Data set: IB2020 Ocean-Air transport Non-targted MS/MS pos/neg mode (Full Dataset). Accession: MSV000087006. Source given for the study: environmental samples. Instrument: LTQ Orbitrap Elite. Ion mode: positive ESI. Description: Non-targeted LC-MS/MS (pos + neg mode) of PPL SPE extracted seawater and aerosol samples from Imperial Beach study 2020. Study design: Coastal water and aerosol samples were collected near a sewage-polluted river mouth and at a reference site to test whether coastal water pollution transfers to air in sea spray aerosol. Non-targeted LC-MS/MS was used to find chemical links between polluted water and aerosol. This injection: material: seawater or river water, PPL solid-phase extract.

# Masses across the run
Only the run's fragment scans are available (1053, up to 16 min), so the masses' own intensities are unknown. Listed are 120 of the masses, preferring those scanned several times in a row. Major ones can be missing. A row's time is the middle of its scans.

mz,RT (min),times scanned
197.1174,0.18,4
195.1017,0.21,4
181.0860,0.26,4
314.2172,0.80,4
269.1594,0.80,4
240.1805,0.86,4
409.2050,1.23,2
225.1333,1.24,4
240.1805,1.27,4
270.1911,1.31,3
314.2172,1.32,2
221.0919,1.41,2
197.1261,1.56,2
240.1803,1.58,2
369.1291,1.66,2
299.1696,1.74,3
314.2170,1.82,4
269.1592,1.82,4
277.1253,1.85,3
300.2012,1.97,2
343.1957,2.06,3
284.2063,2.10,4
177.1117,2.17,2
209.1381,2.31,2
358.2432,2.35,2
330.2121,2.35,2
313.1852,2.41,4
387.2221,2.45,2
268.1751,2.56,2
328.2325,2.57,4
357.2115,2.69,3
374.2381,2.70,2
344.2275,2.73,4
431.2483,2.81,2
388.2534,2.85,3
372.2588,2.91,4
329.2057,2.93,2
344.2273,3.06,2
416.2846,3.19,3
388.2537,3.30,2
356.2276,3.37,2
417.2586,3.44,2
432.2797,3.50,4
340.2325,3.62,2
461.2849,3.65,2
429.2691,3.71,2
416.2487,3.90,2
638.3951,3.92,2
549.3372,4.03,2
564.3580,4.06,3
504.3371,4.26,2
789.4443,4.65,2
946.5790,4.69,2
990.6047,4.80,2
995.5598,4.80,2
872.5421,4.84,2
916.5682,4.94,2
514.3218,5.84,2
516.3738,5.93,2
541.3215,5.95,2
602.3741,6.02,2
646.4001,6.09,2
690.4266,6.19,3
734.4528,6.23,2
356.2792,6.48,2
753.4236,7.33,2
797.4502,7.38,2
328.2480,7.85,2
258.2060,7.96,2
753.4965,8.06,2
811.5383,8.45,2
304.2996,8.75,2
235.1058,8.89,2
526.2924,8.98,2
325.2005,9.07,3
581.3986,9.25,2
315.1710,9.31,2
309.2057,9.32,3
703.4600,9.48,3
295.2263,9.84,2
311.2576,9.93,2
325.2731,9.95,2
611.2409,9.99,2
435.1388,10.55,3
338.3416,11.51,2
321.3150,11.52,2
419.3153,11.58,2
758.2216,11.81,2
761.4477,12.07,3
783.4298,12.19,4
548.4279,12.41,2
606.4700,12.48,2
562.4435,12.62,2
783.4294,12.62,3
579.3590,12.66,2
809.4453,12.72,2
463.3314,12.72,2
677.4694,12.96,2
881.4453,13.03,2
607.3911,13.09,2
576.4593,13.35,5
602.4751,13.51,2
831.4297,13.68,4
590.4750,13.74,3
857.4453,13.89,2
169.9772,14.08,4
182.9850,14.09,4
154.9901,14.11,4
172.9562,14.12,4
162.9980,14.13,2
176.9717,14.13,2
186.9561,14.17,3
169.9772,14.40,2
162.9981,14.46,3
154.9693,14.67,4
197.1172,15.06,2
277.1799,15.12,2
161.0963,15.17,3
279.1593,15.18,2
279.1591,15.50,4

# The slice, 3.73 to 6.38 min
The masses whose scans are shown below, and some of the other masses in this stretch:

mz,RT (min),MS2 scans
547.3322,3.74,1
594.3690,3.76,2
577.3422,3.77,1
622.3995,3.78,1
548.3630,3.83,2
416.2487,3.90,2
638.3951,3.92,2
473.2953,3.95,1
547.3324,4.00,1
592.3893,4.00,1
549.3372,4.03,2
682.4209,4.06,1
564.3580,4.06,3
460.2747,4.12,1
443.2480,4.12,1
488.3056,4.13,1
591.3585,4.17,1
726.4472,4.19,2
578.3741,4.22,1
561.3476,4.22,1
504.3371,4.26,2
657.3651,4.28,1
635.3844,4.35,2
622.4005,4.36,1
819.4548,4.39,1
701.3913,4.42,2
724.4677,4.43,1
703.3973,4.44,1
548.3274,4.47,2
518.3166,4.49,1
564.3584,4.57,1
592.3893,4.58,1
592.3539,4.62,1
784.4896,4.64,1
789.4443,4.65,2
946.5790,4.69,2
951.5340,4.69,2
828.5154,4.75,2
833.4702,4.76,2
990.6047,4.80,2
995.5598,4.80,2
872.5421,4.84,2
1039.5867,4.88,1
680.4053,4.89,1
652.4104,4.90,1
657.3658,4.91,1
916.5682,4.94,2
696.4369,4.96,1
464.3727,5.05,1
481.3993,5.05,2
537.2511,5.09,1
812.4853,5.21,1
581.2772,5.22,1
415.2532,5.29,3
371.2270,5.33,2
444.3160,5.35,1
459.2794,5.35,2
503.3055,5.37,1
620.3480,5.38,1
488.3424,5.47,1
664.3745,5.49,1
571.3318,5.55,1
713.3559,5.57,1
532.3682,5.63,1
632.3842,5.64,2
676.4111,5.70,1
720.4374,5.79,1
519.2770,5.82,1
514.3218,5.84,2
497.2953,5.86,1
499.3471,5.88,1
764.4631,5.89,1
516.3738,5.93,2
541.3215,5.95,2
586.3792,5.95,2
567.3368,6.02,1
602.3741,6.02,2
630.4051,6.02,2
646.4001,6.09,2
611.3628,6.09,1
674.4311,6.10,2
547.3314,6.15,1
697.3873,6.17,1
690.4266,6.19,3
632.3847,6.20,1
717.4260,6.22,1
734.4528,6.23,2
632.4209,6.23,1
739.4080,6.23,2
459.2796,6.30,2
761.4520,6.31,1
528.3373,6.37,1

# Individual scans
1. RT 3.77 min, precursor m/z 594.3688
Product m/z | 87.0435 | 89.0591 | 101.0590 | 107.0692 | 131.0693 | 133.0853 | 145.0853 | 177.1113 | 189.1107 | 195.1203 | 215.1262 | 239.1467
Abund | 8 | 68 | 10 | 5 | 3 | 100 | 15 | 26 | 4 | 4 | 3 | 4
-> C25H56NO14+; most likely C25H52O14 as [M+NH4]+. No structure assigned. (p = 0.97). Class: Glycerolipids.
Structure candidates for C25H52O14 [M+NH4]+, most likely first: OCCOCCOCCOCCOCCOCCOCC(O)COCCOCCOCCOCCOCCO (in silico): 7%; OCCOCCOCCOCCOCCOCCOCCOCCOCCOCCOCCOCC(O)CO (in silico): 5%; COC(O)COCCOCCOCCOCCOCCOCCOCCOCCOCCOCCOCCO: 4%; OCCOCCOCCOCCOCCOCCOCCOCC(O)COCCOCCOCCOCCO (in silico): 3%; not listed: 81%
Peak formulas, by exact mass: 87.0435 C4H7O2+; 89.0591 C4H9O2+; 101.0590 C5H9O2+; 107.0692 C4H11O3+; 145.0853 C7H13O3+; 177.1113 C8H17O4+; 189.1107 C9H17O4+

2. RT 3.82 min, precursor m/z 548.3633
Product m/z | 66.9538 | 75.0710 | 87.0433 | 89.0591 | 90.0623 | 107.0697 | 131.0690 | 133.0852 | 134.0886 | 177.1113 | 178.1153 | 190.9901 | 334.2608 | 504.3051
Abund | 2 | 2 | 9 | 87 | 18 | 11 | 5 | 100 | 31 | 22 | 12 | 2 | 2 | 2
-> C24H54NO12+; most likely C24H50O12 as [M+NH4]+. No structure assigned. (p = 0.91). Class: Organooxygen compounds.
Structure candidates for C24H50O12 [M+NH4]+, most likely first: CCOCCOCCOCCOCCOCCOCCOCCOCCOCCOCCOCCO (in silico): 13%; not listed: 87%
Peak formulas, by exact mass: 87.0433 C4H7O2+; 89.0591 C4H9O2+; 107.0697 C4H11O3+; 131.0690 C6H11O3+; 177.1113 C8H17O4+

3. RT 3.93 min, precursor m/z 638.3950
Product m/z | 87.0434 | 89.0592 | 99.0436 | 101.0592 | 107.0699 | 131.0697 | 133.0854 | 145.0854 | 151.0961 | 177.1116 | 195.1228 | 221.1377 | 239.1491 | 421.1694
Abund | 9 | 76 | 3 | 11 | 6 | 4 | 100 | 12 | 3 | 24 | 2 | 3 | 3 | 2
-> C27H60NO15+; most likely C27H56O15 as [M+NH4]+. No structure assigned. (p = 0.95).
Structure candidates for C27H56O15 [M+NH4]+, most likely first: OCCOCCOCCOCCOCCOCCOCCOCCOCCOCCOCCOCOCCOCCO: 11%; OCCOCCOCCOCCOCCOCCOCC(O)COCCOCCOCCOCCOCCOCCO (in silico): 10%; not listed: 79%
Peak formulas, by exact mass: 87.0434 C4H7O2+; 89.0592 C4H9O2+; 101.0592 C5H9O2+; 107.0699 C4H11O3+; 145.0854 C7H13O3+; 177.1116 C8H17O4+

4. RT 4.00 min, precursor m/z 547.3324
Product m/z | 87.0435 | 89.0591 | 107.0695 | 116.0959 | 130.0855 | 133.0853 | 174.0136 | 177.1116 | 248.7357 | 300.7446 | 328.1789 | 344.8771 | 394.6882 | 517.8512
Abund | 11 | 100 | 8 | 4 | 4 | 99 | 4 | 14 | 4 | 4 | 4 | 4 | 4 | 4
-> Likely dodecaethylene glycol, OCCOCCOCCOCCOCCOCCOCCOCCOCCOCCOCCOCCO (C24H50O13, [M+H]+). (p = 0.81). Class: Organooxygen compounds.
Structure candidates for C24H50O13 [M+H]+, most likely first: dodecaethylene glycol, OCCOCCOCCOCCOCCOCCOCCOCCOCCOCCOCCOCCO: 81%; not listed: 19%
Peak formulas, by exact mass: 87.0435 C4H7O2+; 89.0591 C4H9O2+ from *CCOCCO; 107.0695 C4H11O3+ from *OCCOCCO; 177.1116 C8H17O4+ from *CCOCCOCCOCCO

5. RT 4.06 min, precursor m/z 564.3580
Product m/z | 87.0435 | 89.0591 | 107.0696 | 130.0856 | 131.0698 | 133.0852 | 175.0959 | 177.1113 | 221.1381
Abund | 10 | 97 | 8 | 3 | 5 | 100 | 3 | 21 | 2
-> Appears at about the same time as scan 4, and the two masses fit one molecule, C24H50O13, as [M+H]+ there and [M+NH4]+ here. [M+NH4]+ of C24H50O13. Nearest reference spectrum dodecaethylene glycol, OCCOCCOCCOCCOCCOCCOCCOCCOCCOCCOCCOCCO; the fit is partial, so an isomer is as likely.
Peak formulas, by exact mass: 87.0435 C4H7O2+; 89.0591 C4H9O2+; 131.0698 C6H11O3+; 175.0959 C8H15O4+; 177.1113 C8H17O4+; 221.1381 C10H21O5+

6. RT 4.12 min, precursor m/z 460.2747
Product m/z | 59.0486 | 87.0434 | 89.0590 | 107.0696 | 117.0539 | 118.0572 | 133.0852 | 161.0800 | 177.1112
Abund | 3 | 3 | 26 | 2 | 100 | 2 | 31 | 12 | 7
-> Likely COC(=O)COCCOCCOCCOCCOCCOCCOCCOCCO (C19H38O11, [M+NH4]+). (p = 0.74). Class: Carboxylic acids and derivatives.
Structure candidates for C19H38O11 [M+NH4]+, most likely first: COC(=O)COCCOCCOCCOCCOCCOCCOCCOCCO: 74%; O=C(O)CCOCCOCCOCCOCCOCCOCCOCCOCCO: 5%; not listed: 21%
Peak formulas, by exact mass: 89.0590 C4H9O2+ from *CCOCCO; 117.0539 C5H9O3+; 161.0800 C7H13O4+; 177.1112 C8H17O4+ from *CCOCCOCCOCCO

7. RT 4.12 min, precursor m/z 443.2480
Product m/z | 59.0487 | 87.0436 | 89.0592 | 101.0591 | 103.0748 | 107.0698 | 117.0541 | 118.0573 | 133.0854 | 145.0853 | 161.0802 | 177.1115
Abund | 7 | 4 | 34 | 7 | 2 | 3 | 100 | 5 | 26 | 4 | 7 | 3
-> Comes out with scan 6, and together they fit one molecule, C19H38O11, as [M+NH4]+ there and [M+H]+ here. That would make the ion C19H39O11+.
Structure candidates for C19H38O11 [M+H]+, most likely first: COC(=O)COCCOCCOCCOCCOCCOCCOCCOCCO: 43%; O=C(O)CCOCCOCCOCCOCCOCCOCCOCCOCCO: 10%; not listed: 47%
Peak formulas, by exact mass: 59.0487 C3H7O+; 89.0592 C4H9O2+; 101.0591 C5H9O2+; 117.0541 C5H9O3+; 145.0853 C7H13O3+; 161.0802 C7H13O4+

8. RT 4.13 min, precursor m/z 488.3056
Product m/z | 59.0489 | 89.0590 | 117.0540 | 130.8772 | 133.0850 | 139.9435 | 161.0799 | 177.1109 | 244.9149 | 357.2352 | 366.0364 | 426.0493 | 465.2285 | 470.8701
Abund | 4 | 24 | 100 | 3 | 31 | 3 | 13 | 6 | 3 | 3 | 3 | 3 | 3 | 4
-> C21H46NO11+; most likely C21H42O11 as [M+NH4]+. No structure assigned. (p = 0.98). Class: Carboxylic acids and derivatives.
Structure candidates for C21H42O11 [M+NH4]+, most likely first: CCOCCOCCOCCOCCOCCOCCOCCOCCOCC(=O)OC: 40%; CCOC(=O)CCOCCOCCOCCOCCOCCOCCOCCOCCO: 25%; not listed: 35%
Peak formulas, by exact mass: 59.0489 C3H7O+; 89.0590 C4H9O2+; 117.0540 C5H9O3+; 161.0799 C7H13O4+; 177.1109 C8H17O4+

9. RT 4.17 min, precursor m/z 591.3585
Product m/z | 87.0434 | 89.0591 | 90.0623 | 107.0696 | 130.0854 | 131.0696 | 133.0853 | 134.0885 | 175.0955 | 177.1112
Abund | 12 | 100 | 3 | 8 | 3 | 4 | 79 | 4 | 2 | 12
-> C26H54O14, seen as [M+H]+. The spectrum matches HO-PEG13-OH, OCCOCCOCCOCCOCCOCCOCCOCCOCCOCCOCCOCCOCCO (MSI level 2).
Peak formulas, by exact mass: 87.0434 C4H7O2+; 89.0591 C4H9O2+ from *CCOCCO; 131.0696 C6H11O3+; 175.0955 C8H15O4+; 177.1112 C8H17O4+ from *CCOCCOCCOCCO

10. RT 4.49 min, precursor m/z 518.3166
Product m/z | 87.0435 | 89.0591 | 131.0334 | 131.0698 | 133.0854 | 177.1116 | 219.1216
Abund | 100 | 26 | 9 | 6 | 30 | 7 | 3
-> C22H48NO12+; most likely C22H44O12 as [M+NH4]+. No structure assigned. (p = 1.00).
Structure candidates for C22H44O12 [M+NH4]+, most likely first: CC(=O)OCCOCCOCCOCCOCCOCCOCCOCCOCCOCCO (in silico): 21%; COC(=O)CCOCCOCCOCCOCCOCCOCCOCCOCCOCCO: 3%; not listed: 76%
Peak formulas, by exact mass: 87.0435 C4H7O2+; 89.0591 C4H9O2+; 131.0334 C5H7O4+; 131.0698 C6H11O3+; 177.1116 C8H17O4+

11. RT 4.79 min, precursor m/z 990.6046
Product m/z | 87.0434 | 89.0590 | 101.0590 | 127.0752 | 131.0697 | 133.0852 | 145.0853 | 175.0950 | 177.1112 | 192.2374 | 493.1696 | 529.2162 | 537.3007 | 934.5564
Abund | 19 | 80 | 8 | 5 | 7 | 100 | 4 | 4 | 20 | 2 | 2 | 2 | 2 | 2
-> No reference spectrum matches. Formula: undetermined. Low-mass fragments fit 131.0697 C6H11O3+, 101.0590 C5H9O2+, 89.0590 C4H9O2+, 87.0434 C4H7O2+. Commonly read as 89.0590 (polyethylene glycol unit), though other structures fit.

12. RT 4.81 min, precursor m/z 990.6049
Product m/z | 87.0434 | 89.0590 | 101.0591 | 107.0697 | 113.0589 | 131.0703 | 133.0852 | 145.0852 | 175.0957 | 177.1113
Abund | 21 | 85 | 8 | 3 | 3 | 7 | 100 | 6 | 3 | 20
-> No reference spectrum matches. Formula: undetermined. Low-mass fragments fit 145.0852 C7H13O3+, 101.0591 C5H9O2+, 89.0590 C4H9O2+, 87.0434 C4H7O2+. Commonly read as 89.0590 (polyethylene glycol unit), though other structures fit.

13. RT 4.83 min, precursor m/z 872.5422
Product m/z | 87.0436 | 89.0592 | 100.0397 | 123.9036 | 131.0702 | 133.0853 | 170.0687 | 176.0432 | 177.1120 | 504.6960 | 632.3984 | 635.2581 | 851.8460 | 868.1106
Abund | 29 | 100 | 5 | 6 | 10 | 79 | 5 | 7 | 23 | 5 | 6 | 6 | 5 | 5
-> Likely OCCOCCOCCOCCOCCOCCOCCOCCOCCOCCOCCOCCOCCOCCOCCOCCOCCOCCOCCO (C38H78O20, [M+NH4]+). (p = 0.70).
Structure candidates for C38H78O20 [M+NH4]+, most likely first: OCCOCCOCCOCCOCCOCCOCCOCCOCCOCCOCCOCCOCCOCCOCCOCCOCCOCCOCCO: 70%; not listed: 30%
Peak formulas, by exact mass: 87.0436 C4H7O2+; 89.0592 C4H9O2+ from *CCOCCO; 131.0702 C6H11O3+; 177.1120 C8H17O4+ from *CCOCCOCCOCCO

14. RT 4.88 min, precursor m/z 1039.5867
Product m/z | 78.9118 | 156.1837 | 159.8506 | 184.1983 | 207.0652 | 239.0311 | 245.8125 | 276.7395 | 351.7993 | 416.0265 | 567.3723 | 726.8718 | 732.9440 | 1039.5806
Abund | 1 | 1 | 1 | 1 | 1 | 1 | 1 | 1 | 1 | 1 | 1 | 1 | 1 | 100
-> Tentative composition C45H92NaO24+. Another ion of the same compound would help confirm this.

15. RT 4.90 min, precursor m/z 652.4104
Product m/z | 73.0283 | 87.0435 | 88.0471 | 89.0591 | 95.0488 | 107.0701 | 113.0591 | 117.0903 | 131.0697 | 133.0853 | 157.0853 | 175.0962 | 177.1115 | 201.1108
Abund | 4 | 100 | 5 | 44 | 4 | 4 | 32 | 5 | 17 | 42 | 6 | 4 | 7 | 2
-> [M+NH4]+ of C28H58O15; best candidate, uncertain: HO-PEG14-OH, OCCOCCOCCOCCOCCOCCOCCOCCOCCOCCOCCOCCOCCOCCO. (p = 0.68).
Structure candidates for C28H58O15 [M+NH4]+, most likely first: HO-PEG14-OH, OCCOCCOCCOCCOCCOCCOCCOCCOCCOCCOCCOCCOCCOCCO: 68%; not listed: 32%
Peak formulas, by exact mass: 87.0435 C4H7O2+; 89.0591 C4H9O2+; 113.0591 C6H9O2+; 117.0903 C6H13O2+; 131.0697 C6H11O3+; 157.0853 C8H13O3+; 175.0962 C8H15O4+; 177.1115 C8H17O4+

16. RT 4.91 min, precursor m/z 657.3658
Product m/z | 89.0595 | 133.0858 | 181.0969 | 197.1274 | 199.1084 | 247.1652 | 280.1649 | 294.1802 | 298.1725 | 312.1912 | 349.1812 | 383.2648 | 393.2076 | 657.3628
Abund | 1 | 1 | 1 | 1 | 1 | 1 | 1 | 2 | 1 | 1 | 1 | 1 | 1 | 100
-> Elutes with scan 15, and together they fit one molecule, C28H58O15, as [M+NH4]+ there and [M+Na]+ here. [M+Na]+ of C28H58O15; best candidate, uncertain: HO-PEG14-OH, OCCOCCOCCOCCOCCOCCOCCOCCOCCOCCOCCOCCOCCOCCO. Another ion of the same compound would help confirm this. (p = 0.64).
Peak formulas, by exact mass: 89.0595 C4H9O2+; 280.1649 C16H24O4+•; 294.1802 C17H26O4+•; 312.1912 C17H28O5+•; 349.1812 C14H30NaO8+; 393.2076 C16H34NaO9+; 657.3628 C28H58NaO15+ precursor

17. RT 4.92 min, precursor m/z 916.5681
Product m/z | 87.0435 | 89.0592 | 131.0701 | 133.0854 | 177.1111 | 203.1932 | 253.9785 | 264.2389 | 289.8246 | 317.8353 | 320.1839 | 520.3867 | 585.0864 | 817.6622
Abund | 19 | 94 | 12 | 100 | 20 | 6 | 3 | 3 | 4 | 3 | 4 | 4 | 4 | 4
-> Likely OCCOCCOCCOCCOCCOCCOCCOCCOCCOCCOCCOCCOCCOCCOCCOCCOCCOCCOCCOCCO (C40H82O21, [M+NH4]+). (p = 0.76).
Structure candidates for C40H82O21 [M+NH4]+, most likely first: OCCOCCOCCOCCOCCOCCOCCOCCOCCOCCOCCOCCOCCOCCOCCOCCOCCOCCOCCOCCO: 76%; not listed: 24%
Peak formulas, by exact mass: 87.0435 C4H7O2+; 89.0592 C4H9O2+ from *CCOCCO; 131.0701 C6H11O3+; 177.1111 C8H17O4+ from *CCOCCOCCOCCO

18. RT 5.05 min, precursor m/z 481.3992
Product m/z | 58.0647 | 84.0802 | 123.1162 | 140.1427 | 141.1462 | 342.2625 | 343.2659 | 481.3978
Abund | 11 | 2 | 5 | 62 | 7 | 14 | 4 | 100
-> Ion formula C28H53N2O4+; adduct and structure open. (p = 1.00).
Peak formulas, by exact mass: 58.0647 C3H8N+; 123.1162 C9H15+; 140.1427 C9H18N+; 342.2625 C19H36NO4+; 481.3978 C28H53N2O4+ precursor

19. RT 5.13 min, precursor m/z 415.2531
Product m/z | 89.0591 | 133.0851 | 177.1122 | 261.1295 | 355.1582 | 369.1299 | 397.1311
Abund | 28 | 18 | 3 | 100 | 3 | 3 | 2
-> Ion formula C18H39O10+; adduct and structure open.

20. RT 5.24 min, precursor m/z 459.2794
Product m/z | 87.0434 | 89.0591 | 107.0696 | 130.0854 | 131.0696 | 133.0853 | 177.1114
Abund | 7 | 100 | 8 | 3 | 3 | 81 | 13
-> Likely decaethylene glycol, OCCOCCOCCOCCOCCOCCOCCOCCOCCOCCO (C20H42O11, [M+H]+). (p = 0.72).
Structure candidates for C20H42O11 [M+H]+, most likely first: decaethylene glycol, OCCOCCOCCOCCOCCOCCOCCOCCOCCOCCO: 72%; not listed: 28%
Peak formulas, by exact mass: 87.0434 C4H7O2+; 89.0591 C4H9O2+ from *CCOCCO; 107.0696 C4H11O3+ from *OCCOCCO; 177.1114 C8H17O4+ from *CCOCCOCCOCCO

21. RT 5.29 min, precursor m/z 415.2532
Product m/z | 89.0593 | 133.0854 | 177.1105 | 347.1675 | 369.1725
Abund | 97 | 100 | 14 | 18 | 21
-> Likely Nonaethylene glycol, OCCOCCOCCOCCOCCOCCOCCOCCOCCO (C18H38O10, [M+H]+). (p = 0.83).
Structure candidates for C18H38O10 [M+H]+, most likely first: Nonaethylene glycol, OCCOCCOCCOCCOCCOCCOCCOCCOCCO: 83%; OCCOCCOCCOCC(COCCO)COCCOCCOCCO: 3%; not listed: 14%
Peak formulas, by exact mass: 89.0593 C4H9O2+ from *CCOCCO; 177.1105 C8H17O4+ from *CCOCCOCCOCCO

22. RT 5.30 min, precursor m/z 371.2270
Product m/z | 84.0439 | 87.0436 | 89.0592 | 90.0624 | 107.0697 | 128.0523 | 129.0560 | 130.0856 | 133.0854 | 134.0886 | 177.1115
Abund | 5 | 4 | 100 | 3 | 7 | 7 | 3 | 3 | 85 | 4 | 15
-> [M+H]+ of C16H34O9; best candidate, uncertain: Octaethylene glycol, OCCOCCOCCOCCOCCOCCOCCOCCO. (p = 0.57).
Structure candidates for C16H34O9 [M+H]+, most likely first: Octaethylene glycol, OCCOCCOCCOCCOCCOCCOCCOCCO: 57%; not listed: 43%
Peak formulas, by exact mass: 89.0592 C4H9O2+; 107.0697 C4H11O3+; 177.1115 C8H17O4+

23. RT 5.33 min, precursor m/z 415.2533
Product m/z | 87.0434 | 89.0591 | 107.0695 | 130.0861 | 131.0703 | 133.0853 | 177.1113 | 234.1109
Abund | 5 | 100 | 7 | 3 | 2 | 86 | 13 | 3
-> Tentative: Nonaethylene glycol (C18H38O10, [M+H]+), C(COCCOCCOCCOCCOCCOCCO)OCCOCCO, or a close isomer.
Peak formulas, by exact mass: 87.0434 C4H7O2+; 89.0591 C4H9O2+; 107.0695 C4H11O3+; 131.0703 C6H11O3+; 177.1113 C8H17O4+

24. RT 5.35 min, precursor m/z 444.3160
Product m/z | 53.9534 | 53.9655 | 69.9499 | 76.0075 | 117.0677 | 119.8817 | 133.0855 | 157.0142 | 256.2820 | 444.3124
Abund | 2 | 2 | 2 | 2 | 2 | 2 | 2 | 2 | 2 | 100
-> Ion formula C20H46NO9+; adduct and structure open. This scan alone may not settle the call.

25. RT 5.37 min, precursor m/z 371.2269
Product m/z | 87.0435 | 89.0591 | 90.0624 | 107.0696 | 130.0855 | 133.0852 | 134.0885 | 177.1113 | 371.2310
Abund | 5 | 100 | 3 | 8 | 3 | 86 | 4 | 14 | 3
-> [M+H]+ of C16H34O9; best candidate, uncertain: Octaethylene glycol, OCCOCCOCCOCCOCCOCCOCCOCCO. (p = 0.57).
Structure candidates for C16H34O9 [M+H]+, most likely first: Octaethylene glycol, OCCOCCOCCOCCOCCOCCOCCOCCO: 57%; not listed: 43%
Peak formulas, by exact mass: 87.0435 C4H7O2+; 89.0591 C4H9O2+; 107.0696 C4H11O3+; 177.1113 C8H17O4+

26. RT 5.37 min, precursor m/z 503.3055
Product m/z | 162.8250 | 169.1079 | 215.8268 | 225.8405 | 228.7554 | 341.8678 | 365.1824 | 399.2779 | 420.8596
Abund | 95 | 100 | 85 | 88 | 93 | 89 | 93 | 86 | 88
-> Ion formula C22H47O12+; adduct and structure open. This scan alone may not settle the call.

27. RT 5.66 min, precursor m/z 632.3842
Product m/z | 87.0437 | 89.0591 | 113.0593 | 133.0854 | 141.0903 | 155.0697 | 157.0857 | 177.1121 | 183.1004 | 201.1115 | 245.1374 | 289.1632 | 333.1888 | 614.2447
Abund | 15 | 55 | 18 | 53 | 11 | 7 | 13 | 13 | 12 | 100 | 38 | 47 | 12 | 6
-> C28H58NO14+; most likely C28H54O14 as [M+NH4]+. No structure assigned. (p = 0.95).
Structure candidates for C28H54O14 [M+NH4]+, most likely first: O=C(CCCCCCC(=O)OCCOCCOCCOCCOCCO)OCCOCCOCCOCCOCCO (in silico): 13%; O=C(O)CCCCCCC(=O)OCCOCCOCCOCCOCCOCCOCCOCCOCCOCCO (in silico): 6%; not listed: 81%
Peak formulas, by exact mass: 87.0437 C4H7O2+; 89.0591 C4H9O2+; 113.0593 C6H9O2+; 141.0903 C8H13O2+; 155.0697 C8H11O3+; 157.0857 C8H13O3+; 177.1121 C8H17O4+; 183.1004 C10H15O3+; 201.1115 C10H17O4+; 245.1374 C12H21O5+; 289.1632 C14H25O6+; 333.1888 C16H29O7+

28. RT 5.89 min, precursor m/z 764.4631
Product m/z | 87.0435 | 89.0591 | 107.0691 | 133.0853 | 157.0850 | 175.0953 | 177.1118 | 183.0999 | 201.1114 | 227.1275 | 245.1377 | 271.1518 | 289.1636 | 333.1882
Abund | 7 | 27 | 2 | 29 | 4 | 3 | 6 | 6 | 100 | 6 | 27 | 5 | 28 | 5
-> C34H70NO17+; most likely C34H66O17 as [M+NH4]+. No structure assigned. (p = 0.83).
Structure candidates for C34H66O17 [M+NH4]+, most likely first: O=C(O)CCCCCCC(=O)OCCOCCOCCOCCOCCOCCOCCOCCOCCOCCOCCOCCOCCO (in silico): 15%; not listed: 85%
Peak formulas, by exact mass: 87.0435 C4H7O2+; 89.0591 C4H9O2+; 177.1118 C8H17O4+; 183.0999 C10H15O3+; 201.1114 C10H17O4+; 227.1275 C12H19O4+; 245.1377 C12H21O5+; 271.1518 C14H23O5+; 289.1636 C14H25O6+; 333.1882 C16H29O7+

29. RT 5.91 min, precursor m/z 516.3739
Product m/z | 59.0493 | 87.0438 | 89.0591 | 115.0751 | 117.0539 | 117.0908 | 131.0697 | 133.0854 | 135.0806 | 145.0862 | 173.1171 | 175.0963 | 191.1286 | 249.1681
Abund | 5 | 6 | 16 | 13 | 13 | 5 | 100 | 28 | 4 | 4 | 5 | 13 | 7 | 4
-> C24H54NO10+; most likely C24H50O10 as [M+NH4]+. No structure assigned. (p = 0.94).
Structure candidates for C24H50O10 [M+NH4]+, most likely first: CCCCCCOCCOCCOCCOCCOCCOCCOCCOCCOCCO: 24%; not listed: 76%
Peak formulas, by exact mass: 59.0493 C3H7O+; 87.0438 C4H7O2+; 89.0591 C4H9O2+; 115.0751 C6H11O2+; 117.0539 C5H9O3+; 117.0908 C6H13O2+; 131.0697 C6H11O3+; 135.0806 C9H11O+; 145.0862 C7H13O3+; 173.1171 C9H17O3+; 175.0963 C8H15O4+; 249.1681 C12H25O5+

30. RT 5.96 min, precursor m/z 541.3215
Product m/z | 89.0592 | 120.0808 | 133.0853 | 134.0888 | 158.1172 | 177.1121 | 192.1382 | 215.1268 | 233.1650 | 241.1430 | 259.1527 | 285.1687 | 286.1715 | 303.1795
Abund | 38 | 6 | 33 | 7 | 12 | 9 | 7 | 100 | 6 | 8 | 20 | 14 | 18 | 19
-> Tentative composition C25H49O12+. (p = 0.74).
Structure candidates for C25H48O12 [M+H]+, most likely first: C#CCOCCOCCOCCOCCOCCOCCOCCOCCOCCOCCOCCO: 18%; C=C(C)C(=O)OC(C)COCCOCCOCCOCCOCCOCCOCCOCCOCCO: 3%; CC(C)=CC(=O)OCCOCCOCCOCCOCCOCCOCCOCCOCCOCCO: 3%; not listed: 76%
Peak formulas, by exact mass: 89.0592 C4H9O2+; 177.1121 C8H17O4+; 215.1268 C11H19O4+; 241.1430 C13H21O4+; 259.1527 C13H23O5+; 285.1687 C15H25O5+; 303.1795 C15H27O6+

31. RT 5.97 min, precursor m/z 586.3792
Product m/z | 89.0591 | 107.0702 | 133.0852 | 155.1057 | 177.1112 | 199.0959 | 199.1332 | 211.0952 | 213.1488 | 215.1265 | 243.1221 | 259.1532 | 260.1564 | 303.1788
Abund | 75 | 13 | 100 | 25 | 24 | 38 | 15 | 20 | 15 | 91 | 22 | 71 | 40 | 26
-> Tentative composition C27H56NO12+. (p = 0.60).
Peak formulas, by exact mass: 89.0591 C4H9O2+; 107.0702 C4H11O3+; 155.1057 C9H15O2+; 177.1112 C8H17O4+; 199.0959 C10H15O4+; 211.0952 C11H15O4+; 215.1265 C11H19O4+; 243.1221 C12H19O5+; 259.1532 C13H23O5+; 303.1788 C15H27O6+

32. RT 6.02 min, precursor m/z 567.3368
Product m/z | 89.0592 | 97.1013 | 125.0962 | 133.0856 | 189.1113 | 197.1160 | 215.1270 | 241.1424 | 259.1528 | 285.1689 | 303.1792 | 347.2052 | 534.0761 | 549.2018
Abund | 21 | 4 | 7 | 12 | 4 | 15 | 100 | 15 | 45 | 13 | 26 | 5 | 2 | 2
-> C27H51O12+; most likely C27H50O12 as [M+H]+. No structure assigned. (p = 0.81).
Peak formulas, by exact mass: 89.0592 C4H9O2+; 97.1013 C7H13+; 125.0962 C8H13O+; 189.1113 C9H17O4+; 197.1160 C11H17O3+; 215.1270 C11H19O4+; 241.1424 C13H21O4+; 259.1528 C13H23O5+; 285.1689 C15H25O5+; 303.1792 C15H27O6+; 347.2052 C17H31O7+

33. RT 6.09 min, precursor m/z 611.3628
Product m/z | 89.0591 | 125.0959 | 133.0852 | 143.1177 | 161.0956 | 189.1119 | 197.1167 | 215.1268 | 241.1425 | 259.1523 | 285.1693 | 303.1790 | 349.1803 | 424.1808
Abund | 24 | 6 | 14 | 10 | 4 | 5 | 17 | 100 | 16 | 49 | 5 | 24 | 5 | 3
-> Tentative composition C29H55O13+. (p = 0.53).
Peak formulas, by exact mass: 89.0591 C4H9O2+; 125.0959 C8H13O+; 161.0956 C11H13O+; 189.1119 C9H17O4+; 197.1167 C11H17O3+; 215.1268 C11H19O4+; 241.1425 C13H21O4+; 259.1523 C13H23O5+; 285.1693 C15H25O5+; 303.1790 C15H27O6+

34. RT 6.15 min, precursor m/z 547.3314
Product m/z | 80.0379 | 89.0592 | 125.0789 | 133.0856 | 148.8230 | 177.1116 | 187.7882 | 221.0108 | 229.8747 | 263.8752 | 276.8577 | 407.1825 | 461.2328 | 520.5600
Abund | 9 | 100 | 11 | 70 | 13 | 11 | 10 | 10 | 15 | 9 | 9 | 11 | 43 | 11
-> Likely dodecaethylene glycol, OCCOCCOCCOCCOCCOCCOCCOCCOCCOCCOCCOCCO (C24H50O13, [M+H]+). (p = 0.81).
Structure candidates for C24H50O13 [M+H]+, most likely first: dodecaethylene glycol, OCCOCCOCCOCCOCCOCCOCCOCCOCCOCCOCCOCCO: 81%; OCCOCCOCCOCCOCCOCCCCOCCOCCOCCOCCOCCOO: 10%; not listed: 9%
Peak formulas, by exact mass: 89.0592 C4H9O2+ from *CCOCCO; 177.1116 C8H17O4+ from *CCOCCOCCOCCO

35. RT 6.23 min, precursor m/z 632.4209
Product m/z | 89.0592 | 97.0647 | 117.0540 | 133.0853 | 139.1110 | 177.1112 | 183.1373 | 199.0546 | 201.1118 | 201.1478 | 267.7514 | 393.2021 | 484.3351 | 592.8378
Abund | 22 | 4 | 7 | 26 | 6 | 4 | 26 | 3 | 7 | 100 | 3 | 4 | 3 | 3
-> Tentative composition C29H62NO13+. (p = 0.60).
Peak formulas, by exact mass: 89.0592 C4H9O2+; 117.0540 C5H9O3+; 139.1110 C9H15O+; 177.1112 C8H17O4+; 183.1373 C11H19O2+; 201.1118 C10H17O4+; 201.1478 C11H21O3+

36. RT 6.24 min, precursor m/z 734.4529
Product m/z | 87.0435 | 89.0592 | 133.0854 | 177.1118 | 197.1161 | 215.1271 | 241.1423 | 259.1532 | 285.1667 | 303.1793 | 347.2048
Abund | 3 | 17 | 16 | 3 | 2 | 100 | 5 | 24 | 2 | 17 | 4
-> C33H68NO16+; most likely C33H64O16 as [M+NH4]+. No structure assigned. (p = 0.87).
Peak formulas, by exact mass: 89.0592 C4H9O2+; 215.1271 C11H19O4+; 241.1423 C13H21O4+; 259.1532 C13H23O5+; 303.1793 C15H27O6+; 347.2048 C17H31O7+

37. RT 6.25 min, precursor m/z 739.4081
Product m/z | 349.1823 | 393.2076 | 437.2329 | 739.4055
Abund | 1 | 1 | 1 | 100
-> Comes out with scan 36, and the two masses fit one molecule, C33H64O16, as [M+NH4]+ there and [M+Na]+ here. That would make the ion C33H64NaO16+.
Structure candidates for C33H64O16 [M+Na]+, most likely first: C#CCOCCOCCOCCOCCOCCOCCOCCOCCOCCOCCOCCOCCOCCOCCOCCO: 20%; CCCCCCC(=O)OCCOCCOCCOCCOCCOCCOCCOCCOCCOCCOCCOCCOCC(=O)O: 6%; CC=C(C)C(=O)OCCOCCOCCOCCOCCOCCOCCOCCOCCOCCOCCOCCOCCOCCO: 4%; CCCCCC(=O)OCCOCCOCCOCCOCCOCCOCCOCCOCCOCCOCCOCCOCCC(=O)O: 4%; not listed: 66%
Peak formulas, by exact mass: 349.1823 C14H30NaO8+; 393.2076 C16H34NaO9+; 437.2329 C18H38NaO10+; 739.4055 C33H64NaO16+ precursor

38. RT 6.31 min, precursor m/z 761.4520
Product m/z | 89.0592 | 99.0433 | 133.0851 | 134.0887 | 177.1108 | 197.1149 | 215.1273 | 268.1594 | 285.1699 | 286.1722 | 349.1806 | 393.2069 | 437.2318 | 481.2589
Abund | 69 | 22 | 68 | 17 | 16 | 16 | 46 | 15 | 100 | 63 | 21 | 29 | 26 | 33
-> Ion formula C35H69O17+; adduct and structure open. This scan alone may not settle the call.

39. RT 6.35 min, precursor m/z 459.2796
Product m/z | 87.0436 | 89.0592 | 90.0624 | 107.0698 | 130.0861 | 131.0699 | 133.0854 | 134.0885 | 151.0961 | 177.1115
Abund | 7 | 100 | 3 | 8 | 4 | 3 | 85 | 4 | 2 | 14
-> Likely decaethylene glycol, OCCOCCOCCOCCOCCOCCOCCOCCOCCOCCO (C20H42O11, [M+H]+). (p = 0.71).
Structure candidates for C20H42O11 [M+H]+, most likely first: decaethylene glycol, OCCOCCOCCOCCOCCOCCOCCOCCOCCOCCO: 71%; not listed: 29%
Peak formulas, by exact mass: 87.0436 C4H7O2+; 89.0592 C4H9O2+ from *CCOCCO; 107.0698 C4H11O3+ from *OCCOCCO; 177.1115 C8H17O4+ from *CCOCCOCCOCCO

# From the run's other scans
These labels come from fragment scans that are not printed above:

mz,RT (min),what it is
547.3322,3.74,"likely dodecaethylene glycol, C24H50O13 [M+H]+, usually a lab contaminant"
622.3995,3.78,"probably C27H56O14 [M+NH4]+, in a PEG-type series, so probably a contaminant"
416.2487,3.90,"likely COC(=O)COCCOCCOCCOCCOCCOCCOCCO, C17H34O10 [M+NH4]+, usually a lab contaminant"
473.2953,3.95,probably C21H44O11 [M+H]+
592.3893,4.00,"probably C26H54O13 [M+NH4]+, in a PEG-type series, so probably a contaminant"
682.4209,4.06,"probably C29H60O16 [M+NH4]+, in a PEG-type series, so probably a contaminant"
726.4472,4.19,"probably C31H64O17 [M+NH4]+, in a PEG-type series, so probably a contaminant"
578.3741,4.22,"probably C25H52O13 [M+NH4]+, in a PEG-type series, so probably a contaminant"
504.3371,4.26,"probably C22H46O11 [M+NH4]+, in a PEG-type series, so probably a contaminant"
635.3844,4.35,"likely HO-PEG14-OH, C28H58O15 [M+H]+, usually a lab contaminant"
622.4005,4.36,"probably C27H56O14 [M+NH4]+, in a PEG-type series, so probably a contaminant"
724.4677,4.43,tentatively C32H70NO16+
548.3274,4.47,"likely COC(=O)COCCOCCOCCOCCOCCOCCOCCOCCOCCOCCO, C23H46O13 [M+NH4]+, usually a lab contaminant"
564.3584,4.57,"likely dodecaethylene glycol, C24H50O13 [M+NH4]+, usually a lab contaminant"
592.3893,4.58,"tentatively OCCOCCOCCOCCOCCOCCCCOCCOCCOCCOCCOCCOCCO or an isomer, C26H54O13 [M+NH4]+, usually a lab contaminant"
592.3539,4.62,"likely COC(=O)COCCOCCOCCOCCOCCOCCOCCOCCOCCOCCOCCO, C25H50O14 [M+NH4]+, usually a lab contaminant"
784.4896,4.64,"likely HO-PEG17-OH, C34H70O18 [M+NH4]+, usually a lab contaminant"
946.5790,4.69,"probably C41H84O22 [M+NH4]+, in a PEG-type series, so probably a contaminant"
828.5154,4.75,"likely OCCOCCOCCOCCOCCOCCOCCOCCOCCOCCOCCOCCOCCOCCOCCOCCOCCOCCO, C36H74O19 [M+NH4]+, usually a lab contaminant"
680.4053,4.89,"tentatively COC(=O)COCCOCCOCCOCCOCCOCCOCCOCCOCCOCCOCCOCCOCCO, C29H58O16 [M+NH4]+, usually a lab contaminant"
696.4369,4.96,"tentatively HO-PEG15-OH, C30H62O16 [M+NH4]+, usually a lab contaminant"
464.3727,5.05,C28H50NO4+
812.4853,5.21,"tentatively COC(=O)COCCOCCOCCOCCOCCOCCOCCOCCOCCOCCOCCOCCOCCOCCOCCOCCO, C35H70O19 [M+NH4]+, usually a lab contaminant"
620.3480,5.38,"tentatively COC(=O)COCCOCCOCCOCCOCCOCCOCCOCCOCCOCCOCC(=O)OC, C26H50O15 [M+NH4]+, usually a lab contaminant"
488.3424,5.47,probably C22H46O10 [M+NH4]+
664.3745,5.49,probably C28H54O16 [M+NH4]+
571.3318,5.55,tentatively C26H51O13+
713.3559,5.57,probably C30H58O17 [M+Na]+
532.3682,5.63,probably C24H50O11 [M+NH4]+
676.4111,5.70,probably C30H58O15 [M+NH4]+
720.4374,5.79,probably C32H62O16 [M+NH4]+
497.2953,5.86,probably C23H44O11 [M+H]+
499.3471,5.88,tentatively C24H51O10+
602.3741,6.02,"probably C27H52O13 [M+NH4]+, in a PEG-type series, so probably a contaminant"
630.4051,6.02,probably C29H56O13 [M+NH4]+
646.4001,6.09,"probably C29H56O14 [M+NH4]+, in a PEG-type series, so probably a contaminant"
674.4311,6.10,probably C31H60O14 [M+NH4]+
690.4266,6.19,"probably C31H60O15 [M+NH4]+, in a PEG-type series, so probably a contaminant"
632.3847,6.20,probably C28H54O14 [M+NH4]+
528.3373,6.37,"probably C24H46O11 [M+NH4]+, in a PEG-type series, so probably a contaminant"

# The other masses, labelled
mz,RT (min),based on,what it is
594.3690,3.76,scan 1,"probably C25H52O14 [M+NH4]+, in a PEG-type series, so probably a contaminant"
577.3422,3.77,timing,"probably [M+H]+ of the molecule that gives 594.3690 (C25H52O14), in a PEG-type series, so probably a contaminant"
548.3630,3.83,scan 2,"probably C24H50O12 [M+NH4]+, in a PEG-type series, so probably a contaminant"
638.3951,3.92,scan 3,"probably C27H56O15 [M+NH4]+, in a PEG-type series, so probably a contaminant"
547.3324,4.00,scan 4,"likely dodecaethylene glycol, C24H50O13 [M+H]+, usually a lab contaminant"
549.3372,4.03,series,"likely an ethoxylated polymer, one of a series 44.026 Da apart in neutral mass"
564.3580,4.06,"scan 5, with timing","probably [M+NH4]+ of the molecule that gives 547.3324 (likely dodecaethylene glycol), usually a lab contaminant"
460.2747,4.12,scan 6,"likely COC(=O)COCCOCCOCCOCCOCCOCCOCCOCCO, C19H38O11 [M+NH4]+, usually a lab contaminant"
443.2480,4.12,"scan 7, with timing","probably [M+H]+ of the molecule that gives 460.2747 (likely COC(=O)COCCOCCOCCOCCOCCOCCOCCOCCO), usually a lab contaminant"
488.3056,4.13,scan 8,probably C21H42O11 [M+NH4]+
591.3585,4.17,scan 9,"putatively HO-PEG13-OH, C26H54O14 [M+H]+, usually a lab contaminant"
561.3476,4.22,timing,"probably [M+H]+ of the molecule that gives 578.3741 (C25H52O13), in a PEG-type series, so probably a contaminant"
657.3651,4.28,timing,"probably [M+Na]+ of the molecule that gives 635.3844 (likely HO-PEG14-OH), usually a lab contaminant"
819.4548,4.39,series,"likely an ethoxylated polymer, one of a series 44.026 Da apart in neutral mass"
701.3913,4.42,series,"likely an ethoxylated polymer, one of a series 44.026 Da apart in neutral mass"
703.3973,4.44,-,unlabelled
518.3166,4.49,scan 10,probably C22H44O12 [M+NH4]+
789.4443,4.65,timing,"probably [M+Na]+ of the molecule that gives 784.4896 (likely HO-PEG17-OH), usually a lab contaminant"
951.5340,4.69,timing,"probably [M+Na]+ of the molecule that gives 946.5790 (C41H84O22), in a PEG-type series, so probably a contaminant"
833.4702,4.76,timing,"probably [M+Na]+ of the molecule that gives 828.5154 (C36H74O19), usually a lab contaminant"
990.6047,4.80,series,"likely an ethoxylated polymer, one of a series 44.026 Da apart in neutral mass"
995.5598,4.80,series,"likely an ethoxylated polymer, one of a series 44.026 Da apart in neutral mass"
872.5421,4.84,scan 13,"likely OCCOCCOCCOCCOCCOCCOCCOCCOCCOCCOCCOCCOCCOCCOCCOCCOCCOCCOCCO, C38H78O20 [M+NH4]+, usually a lab contaminant"
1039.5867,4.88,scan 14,"tentatively C45H92NaO24+, in a PEG-type series, so probably a contaminant"
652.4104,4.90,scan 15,"tentatively HO-PEG14-OH, C28H58O15 [M+NH4]+, usually a lab contaminant"
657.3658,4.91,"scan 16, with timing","probably [M+Na]+ of the molecule that gives 652.4104 (tentatively HO-PEG14-OH), usually a lab contaminant"
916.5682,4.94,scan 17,"likely OCCOCCOCCOCCOCCOCCOCCOCCOCCOCCOCCOCCOCCOCCOCCOCCOCCOCCOCCOCCO, C40H82O21 [M+NH4]+, usually a lab contaminant"
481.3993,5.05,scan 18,C28H53N2O4+
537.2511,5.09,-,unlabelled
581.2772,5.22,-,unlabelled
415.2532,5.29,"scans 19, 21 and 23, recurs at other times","likely Nonaethylene glycol, C18H38O10 [M+H]+, usually a lab contaminant (perhaps background, or a peak's tail)"
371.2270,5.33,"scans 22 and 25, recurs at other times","tentatively Octaethylene glycol, C16H34O9 [M+H]+, usually a lab contaminant (perhaps background, or a peak's tail)"
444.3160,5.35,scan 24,probably C20H46NO9+
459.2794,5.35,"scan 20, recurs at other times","likely decaethylene glycol, C20H42O11 [M+H]+, usually a lab contaminant (perhaps background, or a peak's tail)"
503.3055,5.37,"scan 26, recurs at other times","probably C22H47O12+ (perhaps background, or a peak's tail)"
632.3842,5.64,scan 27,probably C28H54O14 [M+NH4]+
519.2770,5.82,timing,probably [M+Na]+ of the molecule that gives 497.2953 (C23H44O11)
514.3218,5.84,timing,probably [M+NH4]+ of the molecule that gives 497.2953 (C23H44O11)
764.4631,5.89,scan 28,probably C34H66O17 [M+NH4]+
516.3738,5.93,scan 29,probably C24H50O10 [M+NH4]+
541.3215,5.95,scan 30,tentatively C25H49O12+
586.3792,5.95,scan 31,tentatively C27H56NO12+
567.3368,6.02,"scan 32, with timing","probably [M+H-H2O]+ of the molecule that gives 602.3741 (C27H52O13), in a PEG-type series, so probably a contaminant"
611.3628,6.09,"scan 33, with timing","probably [M+H-H2O]+ of the molecule that gives 646.4001 (C29H56O14), in a PEG-type series, so probably a contaminant"
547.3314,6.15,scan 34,"likely dodecaethylene glycol, C24H50O13 [M+H]+, usually a lab contaminant"
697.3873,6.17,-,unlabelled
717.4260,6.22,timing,"probably [M+H]+ of the molecule that gives 734.4528 (C33H64O16), in a PEG-type series, so probably a contaminant"
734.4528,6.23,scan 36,"probably C33H64O16 [M+NH4]+, in a PEG-type series, so probably a contaminant"
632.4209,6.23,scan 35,tentatively C29H62NO13+
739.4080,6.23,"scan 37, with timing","probably [M+Na]+ of the molecule that gives 734.4528 (C33H64O16), in a PEG-type series, so probably a contaminant"
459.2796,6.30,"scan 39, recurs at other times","likely decaethylene glycol, C20H42O11 [M+H]+, usually a lab contaminant (perhaps background, or a peak's tail)"
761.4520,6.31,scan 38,probably C35H69O17+

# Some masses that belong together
- At 3.76 min, 2 masses probably come from one molecule, C25H52O14, in a PEG-type series, so probably a contaminant: 594.3690 [M+NH4]+ and 577.3422 [M+H]+.
- At 4.00 min, 2 masses probably come from one molecule, likely dodecaethylene glycol (C24H50O13), usually a lab contaminant: 547.3324 [M+H]+ and 564.3580 [M+NH4]+.
- At 4.12 min, 2 masses probably come from one molecule, likely COC(=O)COCCOCCOCCOCCOCCOCCOCCOCCO (C19H38O11), usually a lab contaminant: 460.2747 [M+NH4]+ and 443.2480 [M+H]+.
- At 4.22 min, 2 masses probably come from one molecule, C25H52O13, in a PEG-type series, so probably a contaminant: 578.3741 [M+NH4]+ and 561.3476 [M+H]+.
- At 4.35 min, 2 masses probably come from one molecule, likely HO-PEG14-OH (C28H58O15), usually a lab contaminant: 635.3844 [M+H]+ and 657.3651 [M+Na]+.
- At 4.64 min, 2 masses probably come from one molecule, likely HO-PEG17-OH (C34H70O18), usually a lab contaminant: 784.4896 [M+NH4]+ and 789.4443 [M+Na]+.
- At 4.69 min, 2 masses probably come from one molecule, C41H84O22, in a PEG-type series, so probably a contaminant: 946.5790 [M+NH4]+ and 951.5340 [M+Na]+.
- At 4.75 min, 2 masses probably come from one molecule, likely OCCOCCOCCOCCOCCOCCOCCOCCOCCOCCOCCOCCOCCOCCOCCOCCOCCOCCO (C36H74O19), usually a lab contaminant: 828.5154 [M+NH4]+ and 833.4702 [M+Na]+.
- At 4.90 min, 2 masses probably come from one molecule, tentatively HO-PEG14-OH (C28H58O15), usually a lab contaminant: 652.4104 [M+NH4]+ and 657.3658 [M+Na]+.
- At 5.86 min, 3 masses probably come from one molecule, C23H44O11: 497.2953 [M+H]+, 519.2770 [M+Na]+ and 514.3218 [M+NH4]+.
- At 6.02 min, 2 masses probably come from one molecule, C27H52O13, in a PEG-type series, so probably a contaminant: 602.3741 [M+NH4]+ and 567.3368 [M+H-H2O]+.
- At 6.09 min, 2 masses probably come from one molecule, C29H56O14, in a PEG-type series, so probably a contaminant: 646.4001 [M+NH4]+ and 611.3628 [M+H-H2O]+.
- At 6.23 min, 3 masses probably come from one molecule, C33H64O16, in a PEG-type series, so probably a contaminant: 734.4528 [M+NH4]+, 717.4260 [M+H]+ and 739.4080 [M+Na]+.